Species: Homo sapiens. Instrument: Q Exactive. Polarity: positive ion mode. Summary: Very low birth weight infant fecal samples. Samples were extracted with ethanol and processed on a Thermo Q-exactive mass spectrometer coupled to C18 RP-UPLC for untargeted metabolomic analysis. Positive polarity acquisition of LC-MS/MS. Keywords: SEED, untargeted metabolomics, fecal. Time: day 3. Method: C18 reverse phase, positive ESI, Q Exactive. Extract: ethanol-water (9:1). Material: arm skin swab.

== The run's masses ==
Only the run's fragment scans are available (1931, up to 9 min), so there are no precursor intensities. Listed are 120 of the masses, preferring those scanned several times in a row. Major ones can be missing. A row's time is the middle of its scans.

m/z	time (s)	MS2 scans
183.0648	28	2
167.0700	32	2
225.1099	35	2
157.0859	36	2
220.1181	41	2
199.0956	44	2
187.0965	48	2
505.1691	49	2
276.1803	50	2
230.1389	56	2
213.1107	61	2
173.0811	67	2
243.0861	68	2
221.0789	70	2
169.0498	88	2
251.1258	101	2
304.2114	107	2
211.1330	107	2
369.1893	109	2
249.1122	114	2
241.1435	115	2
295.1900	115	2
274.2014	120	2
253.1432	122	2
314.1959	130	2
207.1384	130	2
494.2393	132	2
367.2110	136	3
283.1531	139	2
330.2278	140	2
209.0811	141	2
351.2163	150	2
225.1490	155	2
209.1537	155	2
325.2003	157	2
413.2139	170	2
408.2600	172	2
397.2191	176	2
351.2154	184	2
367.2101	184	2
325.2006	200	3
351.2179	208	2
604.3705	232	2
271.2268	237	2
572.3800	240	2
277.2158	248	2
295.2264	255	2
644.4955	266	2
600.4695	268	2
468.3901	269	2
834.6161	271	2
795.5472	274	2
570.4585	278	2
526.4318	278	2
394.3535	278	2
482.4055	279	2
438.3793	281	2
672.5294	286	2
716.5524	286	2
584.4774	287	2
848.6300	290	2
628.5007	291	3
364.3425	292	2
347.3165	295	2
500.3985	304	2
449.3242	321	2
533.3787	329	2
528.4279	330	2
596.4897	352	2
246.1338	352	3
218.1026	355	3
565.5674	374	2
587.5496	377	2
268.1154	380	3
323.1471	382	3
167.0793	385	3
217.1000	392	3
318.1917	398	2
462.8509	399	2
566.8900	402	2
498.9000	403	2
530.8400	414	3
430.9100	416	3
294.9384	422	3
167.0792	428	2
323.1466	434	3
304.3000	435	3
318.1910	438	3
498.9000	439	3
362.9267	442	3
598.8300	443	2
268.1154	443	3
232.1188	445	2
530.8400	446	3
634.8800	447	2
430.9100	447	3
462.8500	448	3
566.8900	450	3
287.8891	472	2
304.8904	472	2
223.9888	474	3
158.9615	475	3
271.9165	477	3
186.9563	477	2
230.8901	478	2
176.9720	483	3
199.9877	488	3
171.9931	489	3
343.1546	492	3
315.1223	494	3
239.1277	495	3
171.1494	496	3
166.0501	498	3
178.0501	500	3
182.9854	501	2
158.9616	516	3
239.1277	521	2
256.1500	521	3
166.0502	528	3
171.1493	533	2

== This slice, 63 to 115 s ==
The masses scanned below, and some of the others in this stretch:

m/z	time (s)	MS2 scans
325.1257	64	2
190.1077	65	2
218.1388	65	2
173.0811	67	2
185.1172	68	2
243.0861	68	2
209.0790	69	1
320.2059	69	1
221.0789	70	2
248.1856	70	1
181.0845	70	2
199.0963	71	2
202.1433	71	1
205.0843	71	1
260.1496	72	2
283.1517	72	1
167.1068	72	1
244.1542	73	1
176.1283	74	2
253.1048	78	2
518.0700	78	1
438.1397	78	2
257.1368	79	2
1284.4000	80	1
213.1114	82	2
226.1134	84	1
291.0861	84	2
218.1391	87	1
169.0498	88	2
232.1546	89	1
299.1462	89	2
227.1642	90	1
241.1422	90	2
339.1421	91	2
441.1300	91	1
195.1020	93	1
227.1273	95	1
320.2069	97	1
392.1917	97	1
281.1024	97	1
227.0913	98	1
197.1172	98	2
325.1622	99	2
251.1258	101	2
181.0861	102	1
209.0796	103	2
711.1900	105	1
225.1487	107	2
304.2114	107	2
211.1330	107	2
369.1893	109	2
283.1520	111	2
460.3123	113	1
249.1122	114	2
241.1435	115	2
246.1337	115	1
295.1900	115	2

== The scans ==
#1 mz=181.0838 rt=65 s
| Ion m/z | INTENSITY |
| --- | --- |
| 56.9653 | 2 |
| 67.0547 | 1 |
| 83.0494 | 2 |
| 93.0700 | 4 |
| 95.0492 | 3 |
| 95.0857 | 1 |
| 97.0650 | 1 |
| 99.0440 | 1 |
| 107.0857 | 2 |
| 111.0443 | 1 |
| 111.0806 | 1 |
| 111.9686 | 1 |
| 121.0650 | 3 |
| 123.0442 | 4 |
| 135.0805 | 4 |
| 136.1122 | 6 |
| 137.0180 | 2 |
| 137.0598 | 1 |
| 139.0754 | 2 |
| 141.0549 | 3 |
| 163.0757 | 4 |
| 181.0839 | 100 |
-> Ion formula probably C8H14NaO3+.

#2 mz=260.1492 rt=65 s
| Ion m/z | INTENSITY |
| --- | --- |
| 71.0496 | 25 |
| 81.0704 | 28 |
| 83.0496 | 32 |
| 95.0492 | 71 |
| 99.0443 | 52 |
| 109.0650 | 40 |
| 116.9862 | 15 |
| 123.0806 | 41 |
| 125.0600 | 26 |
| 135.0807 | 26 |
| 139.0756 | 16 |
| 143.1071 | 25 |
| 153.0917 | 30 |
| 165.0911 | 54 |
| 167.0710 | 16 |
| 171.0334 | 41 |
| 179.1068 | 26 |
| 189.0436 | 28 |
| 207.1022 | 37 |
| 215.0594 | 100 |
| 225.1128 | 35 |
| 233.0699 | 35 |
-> Likely formula C12H18O5 ([M+NH4]+, ion C12H22NO5+).
Peak assignments: 71.0496: C4H7O+ | 81.0704: C6H9+ | 83.0496: C5H7O+ | 95.0492: C6H7O+ | 99.0443: C5H7O2+ | 109.0650: C7H9O+ | 125.0600: C7H9O2+ | 139.0756: C8H11O2+ | 143.1071: C8H15O2+ | 153.0917: C9H13O2+ | 165.0911: C10H13O2+ | 167.0710: C9H11O3+ | 179.1068: C11H15O2+ | 207.1022: C12H15O3+ | 225.1128: C12H17O4+

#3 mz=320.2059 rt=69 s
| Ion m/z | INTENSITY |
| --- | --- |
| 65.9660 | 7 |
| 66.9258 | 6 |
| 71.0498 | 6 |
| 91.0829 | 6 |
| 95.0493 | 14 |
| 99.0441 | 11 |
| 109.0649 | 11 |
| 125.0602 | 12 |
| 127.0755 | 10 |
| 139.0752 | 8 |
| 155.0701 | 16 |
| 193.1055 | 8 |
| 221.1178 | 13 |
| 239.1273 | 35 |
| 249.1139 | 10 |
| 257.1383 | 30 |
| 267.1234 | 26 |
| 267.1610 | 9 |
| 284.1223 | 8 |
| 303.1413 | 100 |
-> Ion formula probably C15H30NO6+. Another ion of the same compound would help confirm this.
Peak assignments: 71.0498: C4H7O+ | 95.0493: C6H7O+ | 99.0441: C5H7O2+ | 109.0649: C7H9O+ | 125.0602: C7H9O2+ | 127.0755: C7H11O2+ | 139.0752: C8H11O2+ | 155.0701: C8H11O3+ | 221.1178: C13H17O3+ | 239.1273: C13H19O4+ | 257.1383: C13H21O5+ | 267.1610: C15H23O4+

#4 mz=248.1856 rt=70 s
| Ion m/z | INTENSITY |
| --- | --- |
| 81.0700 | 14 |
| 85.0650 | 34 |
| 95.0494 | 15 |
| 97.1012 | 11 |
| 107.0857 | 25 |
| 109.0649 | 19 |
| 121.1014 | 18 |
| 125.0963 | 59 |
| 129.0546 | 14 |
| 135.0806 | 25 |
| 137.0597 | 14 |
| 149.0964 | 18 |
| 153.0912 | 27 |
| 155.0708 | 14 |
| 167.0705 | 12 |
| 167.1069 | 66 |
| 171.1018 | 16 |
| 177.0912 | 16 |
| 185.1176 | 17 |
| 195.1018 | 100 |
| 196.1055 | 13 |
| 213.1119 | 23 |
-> Likely formula C12H22O4 ([M+NH4]+, ion C12H26NO4+).
Peak assignments: 81.0700: C6H9+ | 85.0650: C5H9O+ | 95.0494: C6H7O+ | 97.1012: C7H13+ | 107.0857: C8H11+ | 109.0649: C7H9O+ | 129.0546: C6H9O3+ | 149.0964: C10H13O+ | 153.0912: C9H13O2+ | 167.1069: C10H15O2+ | 171.1018: C9H15O3+ | 185.1176: C10H17O3+

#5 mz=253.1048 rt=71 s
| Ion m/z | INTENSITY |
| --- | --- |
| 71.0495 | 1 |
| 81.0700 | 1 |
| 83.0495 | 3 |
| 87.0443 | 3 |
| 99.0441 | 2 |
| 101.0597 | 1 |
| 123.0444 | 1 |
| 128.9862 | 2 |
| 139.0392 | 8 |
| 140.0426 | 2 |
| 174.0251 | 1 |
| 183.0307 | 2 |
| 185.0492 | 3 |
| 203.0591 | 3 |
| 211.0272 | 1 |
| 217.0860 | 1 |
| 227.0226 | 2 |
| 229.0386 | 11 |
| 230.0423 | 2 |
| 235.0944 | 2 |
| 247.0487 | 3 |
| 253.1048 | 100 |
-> Likely formula C11H18O5 ([M+Na]+, ion C11H18NaO5+).

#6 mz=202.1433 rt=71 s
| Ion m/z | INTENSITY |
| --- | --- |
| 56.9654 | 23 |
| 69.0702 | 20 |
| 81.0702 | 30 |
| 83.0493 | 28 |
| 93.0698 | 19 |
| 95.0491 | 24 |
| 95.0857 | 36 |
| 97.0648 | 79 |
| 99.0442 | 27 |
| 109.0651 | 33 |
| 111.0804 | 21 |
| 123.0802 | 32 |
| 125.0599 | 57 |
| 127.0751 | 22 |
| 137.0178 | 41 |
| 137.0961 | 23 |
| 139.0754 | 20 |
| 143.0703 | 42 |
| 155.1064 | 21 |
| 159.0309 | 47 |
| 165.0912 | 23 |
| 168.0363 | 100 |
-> Likely formula C10H16O3 ([M+NH4]+, ion C10H20NO3+).
Peak assignments: 69.0702: C5H9+ | 81.0702: C6H9+ | 83.0493: C5H7O+ | 93.0698: C7H9+ | 95.0491: C6H7O+ | 95.0857: C7H11+ | 97.0648: C6H9O+ | 99.0442: C5H7O2+ | 109.0651: C7H9O+ | 111.0804: C7H11O+ | 125.0599: C7H9O2+ | 127.0751: C7H11O2+ | 137.0961: C9H13O+ | 139.0754: C8H11O2+ | 143.0703: C7H11O3+ | 155.1064: C9H15O2+

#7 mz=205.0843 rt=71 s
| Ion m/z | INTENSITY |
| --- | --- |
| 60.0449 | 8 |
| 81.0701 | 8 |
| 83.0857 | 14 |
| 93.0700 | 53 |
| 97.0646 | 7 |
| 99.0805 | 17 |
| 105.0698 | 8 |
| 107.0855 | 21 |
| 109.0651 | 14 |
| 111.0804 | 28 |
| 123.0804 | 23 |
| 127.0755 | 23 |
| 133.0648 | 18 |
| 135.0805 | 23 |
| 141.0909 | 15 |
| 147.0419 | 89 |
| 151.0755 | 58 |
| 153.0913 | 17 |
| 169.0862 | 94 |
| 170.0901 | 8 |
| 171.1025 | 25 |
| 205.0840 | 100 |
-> Ion formula probably C10H14NaO3+. This scan alone may not settle the call.
Peak assignments: 81.0701: C6H9+ | 83.0857: C6H11+ | 93.0700: C7H9+ | 97.0646: C6H9O+ | 99.0805: C6H11O+ | 105.0698: C8H9+ | 107.0855: C8H11+ | 109.0651: C7H9O+ | 111.0804: C7H11O+ | 127.0755: C7H11O2+ | 133.0648: C9H9O+ | 141.0909: C8H13O2+ | 147.0419: C7H8NaO2+ | 151.0755: C9H11O2+ | 153.0913: C9H13O2+ | 169.0862: C9H13O3+ | 205.0840: C10H14NaO3+ (precursor)

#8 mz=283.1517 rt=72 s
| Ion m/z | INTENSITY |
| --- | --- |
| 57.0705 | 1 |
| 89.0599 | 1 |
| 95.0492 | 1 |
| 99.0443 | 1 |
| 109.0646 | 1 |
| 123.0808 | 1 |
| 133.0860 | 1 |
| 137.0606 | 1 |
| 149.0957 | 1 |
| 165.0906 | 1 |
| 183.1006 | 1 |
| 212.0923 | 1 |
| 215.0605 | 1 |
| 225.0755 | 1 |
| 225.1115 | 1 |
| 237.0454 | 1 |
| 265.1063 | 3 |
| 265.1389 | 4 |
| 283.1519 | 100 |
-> The ion is C13H24NaO5+. This scan alone may not settle the call.

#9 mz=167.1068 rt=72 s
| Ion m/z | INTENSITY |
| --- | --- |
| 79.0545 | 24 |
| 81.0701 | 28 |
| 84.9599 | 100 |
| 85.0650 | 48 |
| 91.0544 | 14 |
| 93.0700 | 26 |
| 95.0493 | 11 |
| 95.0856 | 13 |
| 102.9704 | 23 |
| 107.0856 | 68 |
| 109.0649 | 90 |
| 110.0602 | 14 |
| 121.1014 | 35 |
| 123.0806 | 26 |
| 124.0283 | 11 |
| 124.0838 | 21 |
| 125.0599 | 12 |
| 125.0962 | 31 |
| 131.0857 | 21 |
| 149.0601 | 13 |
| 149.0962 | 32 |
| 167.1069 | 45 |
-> Elutes with scan 6, and together they fit one molecule, C10H16O3, as [M+NH4]+ there and [M+H-H2O]+ here. The ion is then C10H15O2+.
Peak assignments: 79.0545: C6H7+ | 81.0701: C6H9+ | 85.0650: C5H9O+ | 91.0544: C7H7+ | 93.0700: C7H9+ | 95.0493: C6H7O+ | 95.0856: C7H11+ | 107.0856: C8H11+ | 109.0649: C7H9O+ | 125.0599: C7H9O2+ | 131.0857: C10H11+ | 149.0962: C10H13O+ | 167.1069: C10H15O2+ (precursor)

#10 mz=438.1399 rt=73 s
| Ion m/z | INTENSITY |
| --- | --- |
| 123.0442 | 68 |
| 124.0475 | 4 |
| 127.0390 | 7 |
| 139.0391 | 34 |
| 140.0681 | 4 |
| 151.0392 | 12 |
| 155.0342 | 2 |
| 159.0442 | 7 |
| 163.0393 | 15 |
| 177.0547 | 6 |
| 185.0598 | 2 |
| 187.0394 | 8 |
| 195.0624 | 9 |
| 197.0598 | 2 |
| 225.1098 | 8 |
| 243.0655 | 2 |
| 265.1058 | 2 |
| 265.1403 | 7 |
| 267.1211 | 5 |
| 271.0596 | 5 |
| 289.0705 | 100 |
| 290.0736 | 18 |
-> Likely formula C20H20O10 ([M+NH4]+, ion C20H24NO10+).
Peak assignments: 123.0442: C7H7O2+ | 127.0390: C6H7O3+ | 139.0391: C7H7O3+ | 151.0392: C8H7O3+ | 159.0442: C10H7O2+ | 163.0393: C9H7O3+ | 177.0547: C10H9O3+ | 187.0394: C11H7O3+ | 267.1211: C14H19O5+ | 271.0596: C15H11O5+ | 289.0705: C15H13O6+

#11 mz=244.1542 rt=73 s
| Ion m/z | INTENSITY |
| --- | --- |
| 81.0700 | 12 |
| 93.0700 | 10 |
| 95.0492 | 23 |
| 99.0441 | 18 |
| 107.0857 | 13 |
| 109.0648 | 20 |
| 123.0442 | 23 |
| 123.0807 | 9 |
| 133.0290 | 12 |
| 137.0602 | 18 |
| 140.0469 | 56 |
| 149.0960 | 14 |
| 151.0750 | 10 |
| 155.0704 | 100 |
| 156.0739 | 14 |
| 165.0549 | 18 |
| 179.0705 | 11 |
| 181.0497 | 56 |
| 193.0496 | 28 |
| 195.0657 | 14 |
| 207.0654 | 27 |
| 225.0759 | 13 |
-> Likely formula C12H18O4 ([M+NH4]+, ion C12H22NO4+).
Peak assignments: 81.0700: C6H9+ | 93.0700: C7H9+ | 95.0492: C6H7O+ | 99.0441: C5H7O2+ | 107.0857: C8H11+ | 109.0648: C7H9O+ | 123.0442: C7H7O2+ | 133.0290: C8H5O2+ | 140.0469: C7H8O3+• | 149.0960: C10H13O+ | 151.0750: C9H11O2+ | 155.0704: C8H11O3+

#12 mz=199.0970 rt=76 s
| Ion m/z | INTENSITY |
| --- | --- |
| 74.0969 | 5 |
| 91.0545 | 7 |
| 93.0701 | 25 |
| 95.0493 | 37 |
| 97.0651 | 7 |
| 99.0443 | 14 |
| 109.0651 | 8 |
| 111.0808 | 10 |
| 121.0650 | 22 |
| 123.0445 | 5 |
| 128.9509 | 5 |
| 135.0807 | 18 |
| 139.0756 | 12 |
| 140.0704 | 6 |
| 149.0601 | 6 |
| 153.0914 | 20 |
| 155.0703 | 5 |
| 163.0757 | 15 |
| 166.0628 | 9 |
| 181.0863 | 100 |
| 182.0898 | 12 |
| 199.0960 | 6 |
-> The ion is C10H15O4+.
Peak assignments: 91.0545: C7H7+ | 93.0701: C7H9+ | 95.0493: C6H7O+ | 97.0651: C6H9O+ | 99.0443: C5H7O2+ | 109.0651: C7H9O+ | 111.0808: C7H11O+ | 121.0650: C8H9O+ | 123.0445: C7H7O2+ | 139.0756: C8H11O2+ | 149.0601: C9H9O2+ | 153.0914: C9H13O2+ | 155.0703: C8H11O3+ | 163.0757: C10H11O2+ | 181.0863: C10H13O3+ | 199.0960: C10H15O4+ (precursor)

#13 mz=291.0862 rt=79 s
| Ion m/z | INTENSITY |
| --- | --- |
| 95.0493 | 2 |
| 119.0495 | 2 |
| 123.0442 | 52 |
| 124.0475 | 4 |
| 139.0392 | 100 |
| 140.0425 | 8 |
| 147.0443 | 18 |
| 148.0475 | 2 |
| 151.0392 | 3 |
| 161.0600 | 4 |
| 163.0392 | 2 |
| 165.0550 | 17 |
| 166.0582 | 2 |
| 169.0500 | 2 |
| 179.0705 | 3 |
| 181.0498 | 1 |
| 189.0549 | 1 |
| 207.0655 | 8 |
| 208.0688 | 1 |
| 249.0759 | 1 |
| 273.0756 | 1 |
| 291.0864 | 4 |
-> [M+H]+ of epicatechin (C15H14O6); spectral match. Oc1cc(O)cc2c1CC(O)C(c1ccc(O)c(O)c1)O2 Ambiguous: 3`,4,4`,5,7-Pentahydroxyflavan (Oc1cc(O)c2c(c1)OC(c1ccc(O)c(O)c1)CC2O) fits too. Class: Phenylpropanoids and polyketides > Flavonoids.
Peak assignments: 95.0493: C6H7O+ | 119.0495: C8H7O+ | 123.0442: C7H7O2+ | 139.0392: C7H7O3+ | 147.0443: C9H7O2+ | 151.0392: C8H7O3+ | 161.0600: C10H9O2+ | 163.0392: C9H7O3+ | 165.0550: C9H9O3+ | 169.0500: C8H9O4+ | 179.0705: C10H11O3+ | 181.0498: C9H9O4+ | 189.0549: C11H9O3+ | 207.0655: C11H11O4+ | 249.0759: C13H13O5+ | 291.0864: C15H15O6+ (precursor)

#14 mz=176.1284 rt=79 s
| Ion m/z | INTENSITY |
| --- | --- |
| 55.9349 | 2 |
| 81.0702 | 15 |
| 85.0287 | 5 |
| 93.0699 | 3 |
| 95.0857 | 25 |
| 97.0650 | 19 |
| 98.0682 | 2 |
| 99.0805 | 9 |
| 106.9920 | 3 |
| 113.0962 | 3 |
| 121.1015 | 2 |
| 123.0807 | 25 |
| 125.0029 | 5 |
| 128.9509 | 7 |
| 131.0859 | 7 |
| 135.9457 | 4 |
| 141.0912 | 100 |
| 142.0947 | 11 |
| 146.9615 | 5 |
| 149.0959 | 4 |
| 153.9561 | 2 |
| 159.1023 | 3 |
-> Likely formula C8H14O3 ([M+NH4]+, ion C8H18NO3+).
Peak assignments: 81.0702: C6H9+ | 85.0287: C4H5O2+ | 95.0857: C7H11+ | 97.0650: C6H9O+ | 99.0805: C6H11O+ | 141.0912: C8H13O2+

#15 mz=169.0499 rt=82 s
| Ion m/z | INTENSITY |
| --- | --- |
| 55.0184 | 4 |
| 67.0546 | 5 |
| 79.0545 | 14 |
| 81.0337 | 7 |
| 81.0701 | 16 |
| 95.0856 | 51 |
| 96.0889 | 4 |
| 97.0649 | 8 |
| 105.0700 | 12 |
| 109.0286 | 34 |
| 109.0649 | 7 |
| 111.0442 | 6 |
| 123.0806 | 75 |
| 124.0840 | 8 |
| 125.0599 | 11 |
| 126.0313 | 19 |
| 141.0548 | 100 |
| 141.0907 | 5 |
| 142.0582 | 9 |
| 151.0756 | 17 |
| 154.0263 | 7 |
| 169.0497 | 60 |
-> Likely formula C8H8O4 ([M+H]+, ion C8H9O4+).
Peak assignments: 55.0184: C3H3O+ | 67.0546: C5H7+ | 79.0545: C6H7+ | 81.0337: C5H5O+ | 81.0701: C6H9+ | 97.0649: C6H9O+ | 109.0286: C6H5O2+ | 111.0442: C6H7O2+ | 125.0599: C7H9O2+ | 126.0313: C6H6O3+• | 141.0548: C7H9O3+ | 169.0497: C8H9O4+ (precursor)
Ranked candidates for C8H8O4 [M+H]+: 18% 2,6-Dimethoxyquinone, COC1=CC(=O)C=C(OC)C1=O | 14% 2,5-Dimethoxy-1,4-benzoquinone, COC1=CC(=O)C(OC)=CC1=O | 5% 4,5-dimethoxycyclohexa-3,5-diene-1,2-dione, COC1=CC(=O)C(=O)C=C1OC | 4% 3,5-dimethoxycyclohexa-3,5-diene-1,2-dione, COC1=CC(=O)C(=O)C(OC)=C1 | 59% not listed

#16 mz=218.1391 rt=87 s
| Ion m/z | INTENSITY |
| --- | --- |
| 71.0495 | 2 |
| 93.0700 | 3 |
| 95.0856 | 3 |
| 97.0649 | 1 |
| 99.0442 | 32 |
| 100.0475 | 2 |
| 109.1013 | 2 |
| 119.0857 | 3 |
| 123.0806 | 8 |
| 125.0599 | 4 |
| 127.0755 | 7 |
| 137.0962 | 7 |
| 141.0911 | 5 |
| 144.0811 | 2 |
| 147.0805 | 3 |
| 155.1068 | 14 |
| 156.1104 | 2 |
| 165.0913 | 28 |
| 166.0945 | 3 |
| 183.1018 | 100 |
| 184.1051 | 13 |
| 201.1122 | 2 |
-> Likely formula C10H16O4 ([M+NH4]+, ion C10H20NO4+).
Peak assignments: 99.0442: C5H7O2+ | 125.0599: C7H9O2+ | 127.0755: C7H11O2+ | 137.0962: C9H13O+ | 141.0911: C8H13O2+ | 155.1068: C9H15O2+ | 165.0913: C10H13O2+ | 183.1018: C10H15O3+
Ranked candidates for C10H16O4 [M+NH4]+: 18% 6,9-dioxo-decanoic acid, CC(=O)CCC(=O)CCCCC(=O)O | 82% not listed

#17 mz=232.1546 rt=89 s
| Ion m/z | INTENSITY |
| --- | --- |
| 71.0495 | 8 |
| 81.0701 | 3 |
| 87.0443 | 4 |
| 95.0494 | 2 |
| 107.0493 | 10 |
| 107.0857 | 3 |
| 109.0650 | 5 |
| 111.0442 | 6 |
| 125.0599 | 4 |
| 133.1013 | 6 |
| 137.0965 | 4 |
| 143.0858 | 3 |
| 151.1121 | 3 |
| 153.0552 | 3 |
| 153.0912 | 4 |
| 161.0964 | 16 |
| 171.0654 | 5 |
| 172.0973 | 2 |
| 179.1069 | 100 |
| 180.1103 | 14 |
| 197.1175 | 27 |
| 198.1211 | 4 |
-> Likely formula C11H18O4 ([M+NH4]+, ion C11H22NO4+).
Peak assignments: 71.0495: C4H7O+ | 87.0443: C4H7O2+ | 107.0493: C7H7O+ | 109.0650: C7H9O+ | 111.0442: C6H7O2+ | 133.1013: C10H13+ | 161.0964: C11H13O+ | 179.1069: C11H15O2+ | 197.1175: C11H17O3+

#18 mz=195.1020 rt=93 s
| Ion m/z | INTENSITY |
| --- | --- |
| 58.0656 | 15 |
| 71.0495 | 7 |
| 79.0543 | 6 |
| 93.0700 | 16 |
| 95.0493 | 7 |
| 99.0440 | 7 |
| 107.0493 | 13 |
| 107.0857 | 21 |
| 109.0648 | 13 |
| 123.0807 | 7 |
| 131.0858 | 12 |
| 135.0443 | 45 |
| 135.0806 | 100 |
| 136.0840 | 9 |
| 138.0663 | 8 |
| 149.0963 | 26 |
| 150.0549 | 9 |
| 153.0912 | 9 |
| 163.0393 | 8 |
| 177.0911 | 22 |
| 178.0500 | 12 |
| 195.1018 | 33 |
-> The ion is C11H15O3+.
Peak assignments: 71.0495: C4H7O+ | 79.0543: C6H7+ | 93.0700: C7H9+ | 95.0493: C6H7O+ | 99.0440: C5H7O2+ | 107.0493: C7H7O+ | 107.0857: C8H11+ | 109.0648: C7H9O+ | 131.0858: C10H11+ | 135.0443: C8H7O2+ | 149.0963: C10H13O+ | 153.0912: C9H13O2+ | 177.0911: C11H13O2+ | 195.1018: C11H15O3+ (precursor)

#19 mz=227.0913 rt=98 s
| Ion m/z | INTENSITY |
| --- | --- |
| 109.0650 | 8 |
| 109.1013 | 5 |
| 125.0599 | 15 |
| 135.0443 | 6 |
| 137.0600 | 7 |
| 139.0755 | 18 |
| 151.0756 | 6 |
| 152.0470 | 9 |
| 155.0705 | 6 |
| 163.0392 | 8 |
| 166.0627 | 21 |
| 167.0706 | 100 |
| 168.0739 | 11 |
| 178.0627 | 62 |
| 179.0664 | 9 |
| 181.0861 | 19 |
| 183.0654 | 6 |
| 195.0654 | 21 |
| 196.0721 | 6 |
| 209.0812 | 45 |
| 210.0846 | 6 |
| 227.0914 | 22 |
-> The ion is C11H15O5+.
Peak assignments: 109.0650: C7H9O+ | 109.1013: C8H13+ | 125.0599: C7H9O2+ | 135.0443: C8H7O2+ | 137.0600: C8H9O2+ | 139.0755: C8H11O2+ | 151.0756: C9H11O2+ | 155.0705: C8H11O3+ | 163.0392: C9H7O3+ | 166.0627: C9H10O3+• | 167.0706: C9H11O3+ | 178.0627: C10H10O3+• | 181.0861: C10H13O3+ | 183.0654: C9H11O4+ | 195.0654: C10H11O4+ | 209.0812: C11H13O4+ | 227.0914: C11H15O5+ (precursor)

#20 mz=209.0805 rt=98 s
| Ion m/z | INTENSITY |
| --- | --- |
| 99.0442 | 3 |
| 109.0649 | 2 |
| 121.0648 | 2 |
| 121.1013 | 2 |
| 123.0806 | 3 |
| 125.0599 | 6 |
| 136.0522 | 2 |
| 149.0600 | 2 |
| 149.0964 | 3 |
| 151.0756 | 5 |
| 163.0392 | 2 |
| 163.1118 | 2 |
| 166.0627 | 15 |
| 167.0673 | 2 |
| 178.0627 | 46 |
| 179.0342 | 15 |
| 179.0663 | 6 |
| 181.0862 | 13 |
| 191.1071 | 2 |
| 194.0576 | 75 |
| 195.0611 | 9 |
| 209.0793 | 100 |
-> Ion formula probably C11H13O4+.
Peak assignments: 125.0599: C7H9O2+ | 151.0756: C9H11O2+ | 166.0627: C9H10O3+• | 178.0627: C10H10O3+• | 179.0342: C9H7O4+ | 181.0862: C10H13O3+ | 194.0576: C10H10O4+• | 209.0793: C11H13O4+ (precursor)

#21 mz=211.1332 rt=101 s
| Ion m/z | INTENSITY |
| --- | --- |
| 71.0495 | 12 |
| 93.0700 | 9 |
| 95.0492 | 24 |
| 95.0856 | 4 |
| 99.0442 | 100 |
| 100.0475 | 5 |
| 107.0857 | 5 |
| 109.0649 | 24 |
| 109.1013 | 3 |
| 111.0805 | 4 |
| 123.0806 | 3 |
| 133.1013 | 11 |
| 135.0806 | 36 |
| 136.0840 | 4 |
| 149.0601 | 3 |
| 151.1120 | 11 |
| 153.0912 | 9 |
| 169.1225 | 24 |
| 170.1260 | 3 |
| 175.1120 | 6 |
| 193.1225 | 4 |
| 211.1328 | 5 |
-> The ion is C12H19O3+.
Peak assignments: 71.0495: C4H7O+ | 93.0700: C7H9+ | 95.0492: C6H7O+ | 95.0856: C7H11+ | 99.0442: C5H7O2+ | 107.0857: C8H11+ | 109.0649: C7H9O+ | 133.1013: C10H13+ | 151.1120: C10H15O+ | 153.0912: C9H13O2+ | 169.1225: C10H17O2+ | 175.1120: C12H15O+ | 211.1328: C12H19O3+ (precursor)

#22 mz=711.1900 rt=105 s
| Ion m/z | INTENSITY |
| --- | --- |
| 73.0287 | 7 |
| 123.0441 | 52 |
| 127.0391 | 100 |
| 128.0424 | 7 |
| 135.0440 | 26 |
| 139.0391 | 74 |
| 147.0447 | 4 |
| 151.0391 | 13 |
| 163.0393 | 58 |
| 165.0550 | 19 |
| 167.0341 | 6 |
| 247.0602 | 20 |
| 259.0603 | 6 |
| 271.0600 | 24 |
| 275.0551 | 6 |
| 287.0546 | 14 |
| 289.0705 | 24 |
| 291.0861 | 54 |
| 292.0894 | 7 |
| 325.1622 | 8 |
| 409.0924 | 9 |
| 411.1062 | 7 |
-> Likely formula C35H34O16 ([M+H]+, ion C35H35O16+). Likely class: Flavonoids.
Peak assignments: 73.0287: C3H5O2+ | 123.0441: C7H7O2+ | 127.0391: C6H7O3+ | 135.0440: C8H7O2+ | 139.0391: C7H7O3+ | 151.0391: C8H7O3+ | 163.0393: C9H7O3+ | 165.0550: C9H9O3+ | 167.0341: C8H7O4+ | 247.0602: C13H11O5+ | 259.0603: C14H11O5+ | 271.0600: C15H11O5+ | 275.0551: C14H11O6+ | 287.0546: C15H11O6+ | 289.0705: C15H13O6+ | 291.0861: C15H15O6+ | 409.0924: C22H17O8+ | 411.1062: C22H19O8+
Ranked candidates for C35H34O16 [M+H]+: 16% Oc1cc(O)c2c(c1)OC(c1ccc(O)c(O)c1)C(OC1OCC(O)C(O)C1O)C2c1c(O)cc(O)c2c1OC(c1ccc(O)c(O)c1)C(O)C2 (in silico) | 6% Oc1cc(O)c2c(c1)OC(c1ccc(O)c(O)c1)C(O)C2c1c(OC2OCC(O)C(O)C2O)cc(O)c2c1OC(c1ccc(O)c(O)c1)C(O)C2 | 78% not listed

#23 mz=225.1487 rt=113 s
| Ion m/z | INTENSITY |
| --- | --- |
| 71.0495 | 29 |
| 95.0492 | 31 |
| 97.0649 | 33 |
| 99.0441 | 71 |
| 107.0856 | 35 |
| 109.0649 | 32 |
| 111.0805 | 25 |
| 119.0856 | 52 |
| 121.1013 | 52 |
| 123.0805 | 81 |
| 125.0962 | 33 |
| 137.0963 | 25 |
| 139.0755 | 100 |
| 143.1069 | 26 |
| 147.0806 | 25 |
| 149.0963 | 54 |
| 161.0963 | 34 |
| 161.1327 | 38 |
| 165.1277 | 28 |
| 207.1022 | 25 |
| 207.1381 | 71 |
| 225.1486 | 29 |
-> The ion is C13H21O3+.
Peak assignments: 71.0495: C4H7O+ | 95.0492: C6H7O+ | 97.0649: C6H9O+ | 99.0441: C5H7O2+ | 107.0856: C8H11+ | 109.0649: C7H9O+ | 111.0805: C7H11O+ | 119.0856: C9H11+ | 137.0963: C9H13O+ | 139.0755: C8H11O2+ | 143.1069: C8H15O2+ | 147.0806: C10H11O+ | 149.0963: C10H13O+ | 161.0963: C11H13O+ | 161.1327: C12H17+ | 165.1277: C11H17O+ | 207.1381: C13H19O2+ | 225.1486: C13H21O3+ (precursor)

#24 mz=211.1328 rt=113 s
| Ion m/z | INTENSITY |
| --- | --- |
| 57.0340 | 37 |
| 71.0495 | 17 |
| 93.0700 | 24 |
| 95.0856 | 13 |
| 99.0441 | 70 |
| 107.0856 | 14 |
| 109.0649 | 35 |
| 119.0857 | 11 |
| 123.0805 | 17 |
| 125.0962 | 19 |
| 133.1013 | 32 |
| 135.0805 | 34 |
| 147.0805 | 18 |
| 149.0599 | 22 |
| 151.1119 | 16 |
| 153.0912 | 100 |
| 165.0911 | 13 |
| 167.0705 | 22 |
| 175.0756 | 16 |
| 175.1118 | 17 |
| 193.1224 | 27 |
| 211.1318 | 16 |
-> The ion is C12H19O3+.
Peak assignments: 57.0340: C3H5O+ | 71.0495: C4H7O+ | 93.0700: C7H9+ | 95.0856: C7H11+ | 99.0441: C5H7O2+ | 107.0856: C8H11+ | 109.0649: C7H9O+ | 119.0857: C9H11+ | 133.1013: C10H13+ | 147.0805: C10H11O+ | 149.0599: C9H9O2+ | 151.1119: C10H15O+ | 153.0912: C9H13O2+ | 165.0911: C10H13O2+ | 167.0705: C9H11O3+ | 175.1118: C12H15O+ | 193.1224: C12H17O2+ | 211.1318: C12H19O3+ (precursor)

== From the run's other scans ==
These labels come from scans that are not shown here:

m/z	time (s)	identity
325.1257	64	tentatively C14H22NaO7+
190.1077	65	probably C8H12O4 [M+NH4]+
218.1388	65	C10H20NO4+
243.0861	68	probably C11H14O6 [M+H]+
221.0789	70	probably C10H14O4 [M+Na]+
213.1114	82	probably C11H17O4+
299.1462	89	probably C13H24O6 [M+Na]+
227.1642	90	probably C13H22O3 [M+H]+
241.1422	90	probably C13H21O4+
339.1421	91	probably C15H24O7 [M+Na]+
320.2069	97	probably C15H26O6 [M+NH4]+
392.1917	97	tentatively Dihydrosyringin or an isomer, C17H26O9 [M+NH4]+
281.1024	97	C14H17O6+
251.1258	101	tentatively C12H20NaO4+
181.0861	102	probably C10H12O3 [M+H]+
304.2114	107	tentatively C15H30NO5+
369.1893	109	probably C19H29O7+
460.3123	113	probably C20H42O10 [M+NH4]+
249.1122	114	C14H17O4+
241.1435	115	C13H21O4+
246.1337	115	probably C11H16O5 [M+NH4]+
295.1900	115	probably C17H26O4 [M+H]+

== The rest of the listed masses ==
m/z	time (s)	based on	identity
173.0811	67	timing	probably [M+H]+ of the molecule that gives 190.1077 (C8H12O4)
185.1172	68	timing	probably [M+H]+ of the molecule that gives 202.1433 (C10H16O3)
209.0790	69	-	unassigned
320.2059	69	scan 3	tentatively C15H30NO6+
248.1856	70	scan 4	probably C12H22O4 [M+NH4]+
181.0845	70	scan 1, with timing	probably [M+Na]+ of the molecule that gives 176.1283 (C8H14O3)
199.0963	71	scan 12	C10H15O4+
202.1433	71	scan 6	probably C10H16O3 [M+NH4]+
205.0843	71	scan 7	tentatively C10H14NaO3+
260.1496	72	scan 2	probably C12H18O5 [M+NH4]+
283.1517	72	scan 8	probably C13H24NaO5+
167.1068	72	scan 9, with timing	probably [M+H-H2O]+ of the molecule that gives 202.1433 (C10H16O3)
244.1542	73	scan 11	probably C12H18O4 [M+NH4]+
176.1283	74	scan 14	probably C8H14O3 [M+NH4]+
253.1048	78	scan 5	probably C11H18O5 [M+Na]+
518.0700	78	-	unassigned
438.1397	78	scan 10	probably C20H20O10 [M+NH4]+
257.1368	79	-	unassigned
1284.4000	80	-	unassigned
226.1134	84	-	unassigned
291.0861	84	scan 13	putatively epicatechin or an isomer, C15H14O6 [M+H]+
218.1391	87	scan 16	probably C10H16O4 [M+NH4]+
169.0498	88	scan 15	probably C8H8O4 [M+H]+
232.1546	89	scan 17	probably C11H18O4 [M+NH4]+
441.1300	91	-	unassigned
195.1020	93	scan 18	C11H15O3+
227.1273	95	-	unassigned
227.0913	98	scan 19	C11H15O5+
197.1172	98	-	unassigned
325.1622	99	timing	probably [M+Na]+ of the molecule that gives 320.2069 (C15H26O6)
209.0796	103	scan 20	tentatively C11H13O4+
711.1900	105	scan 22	probably C35H34O16 [M+H]+
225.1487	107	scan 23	C13H21O3+
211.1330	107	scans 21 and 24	C12H19O3+
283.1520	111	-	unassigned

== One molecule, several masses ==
- At 65 s, 2 masses probably come from one molecule, C8H12O4: 190.1077 [M+NH4]+ and 173.0811 [M+H]+.
- At 71 s, 3 masses probably come from one molecule, C10H16O3: 202.1433 [M+NH4]+, 185.1172 [M+H]+ and 167.1068 [M+H-H2O]+.
- At 74 s, 2 masses probably come from one molecule, C8H14O3: 176.1283 [M+NH4]+ and 181.0845 [M+Na]+.
- At 97 s, 2 masses probably come from one molecule, C15H26O6: 320.2069 [M+NH4]+ and 325.1622 [M+Na]+.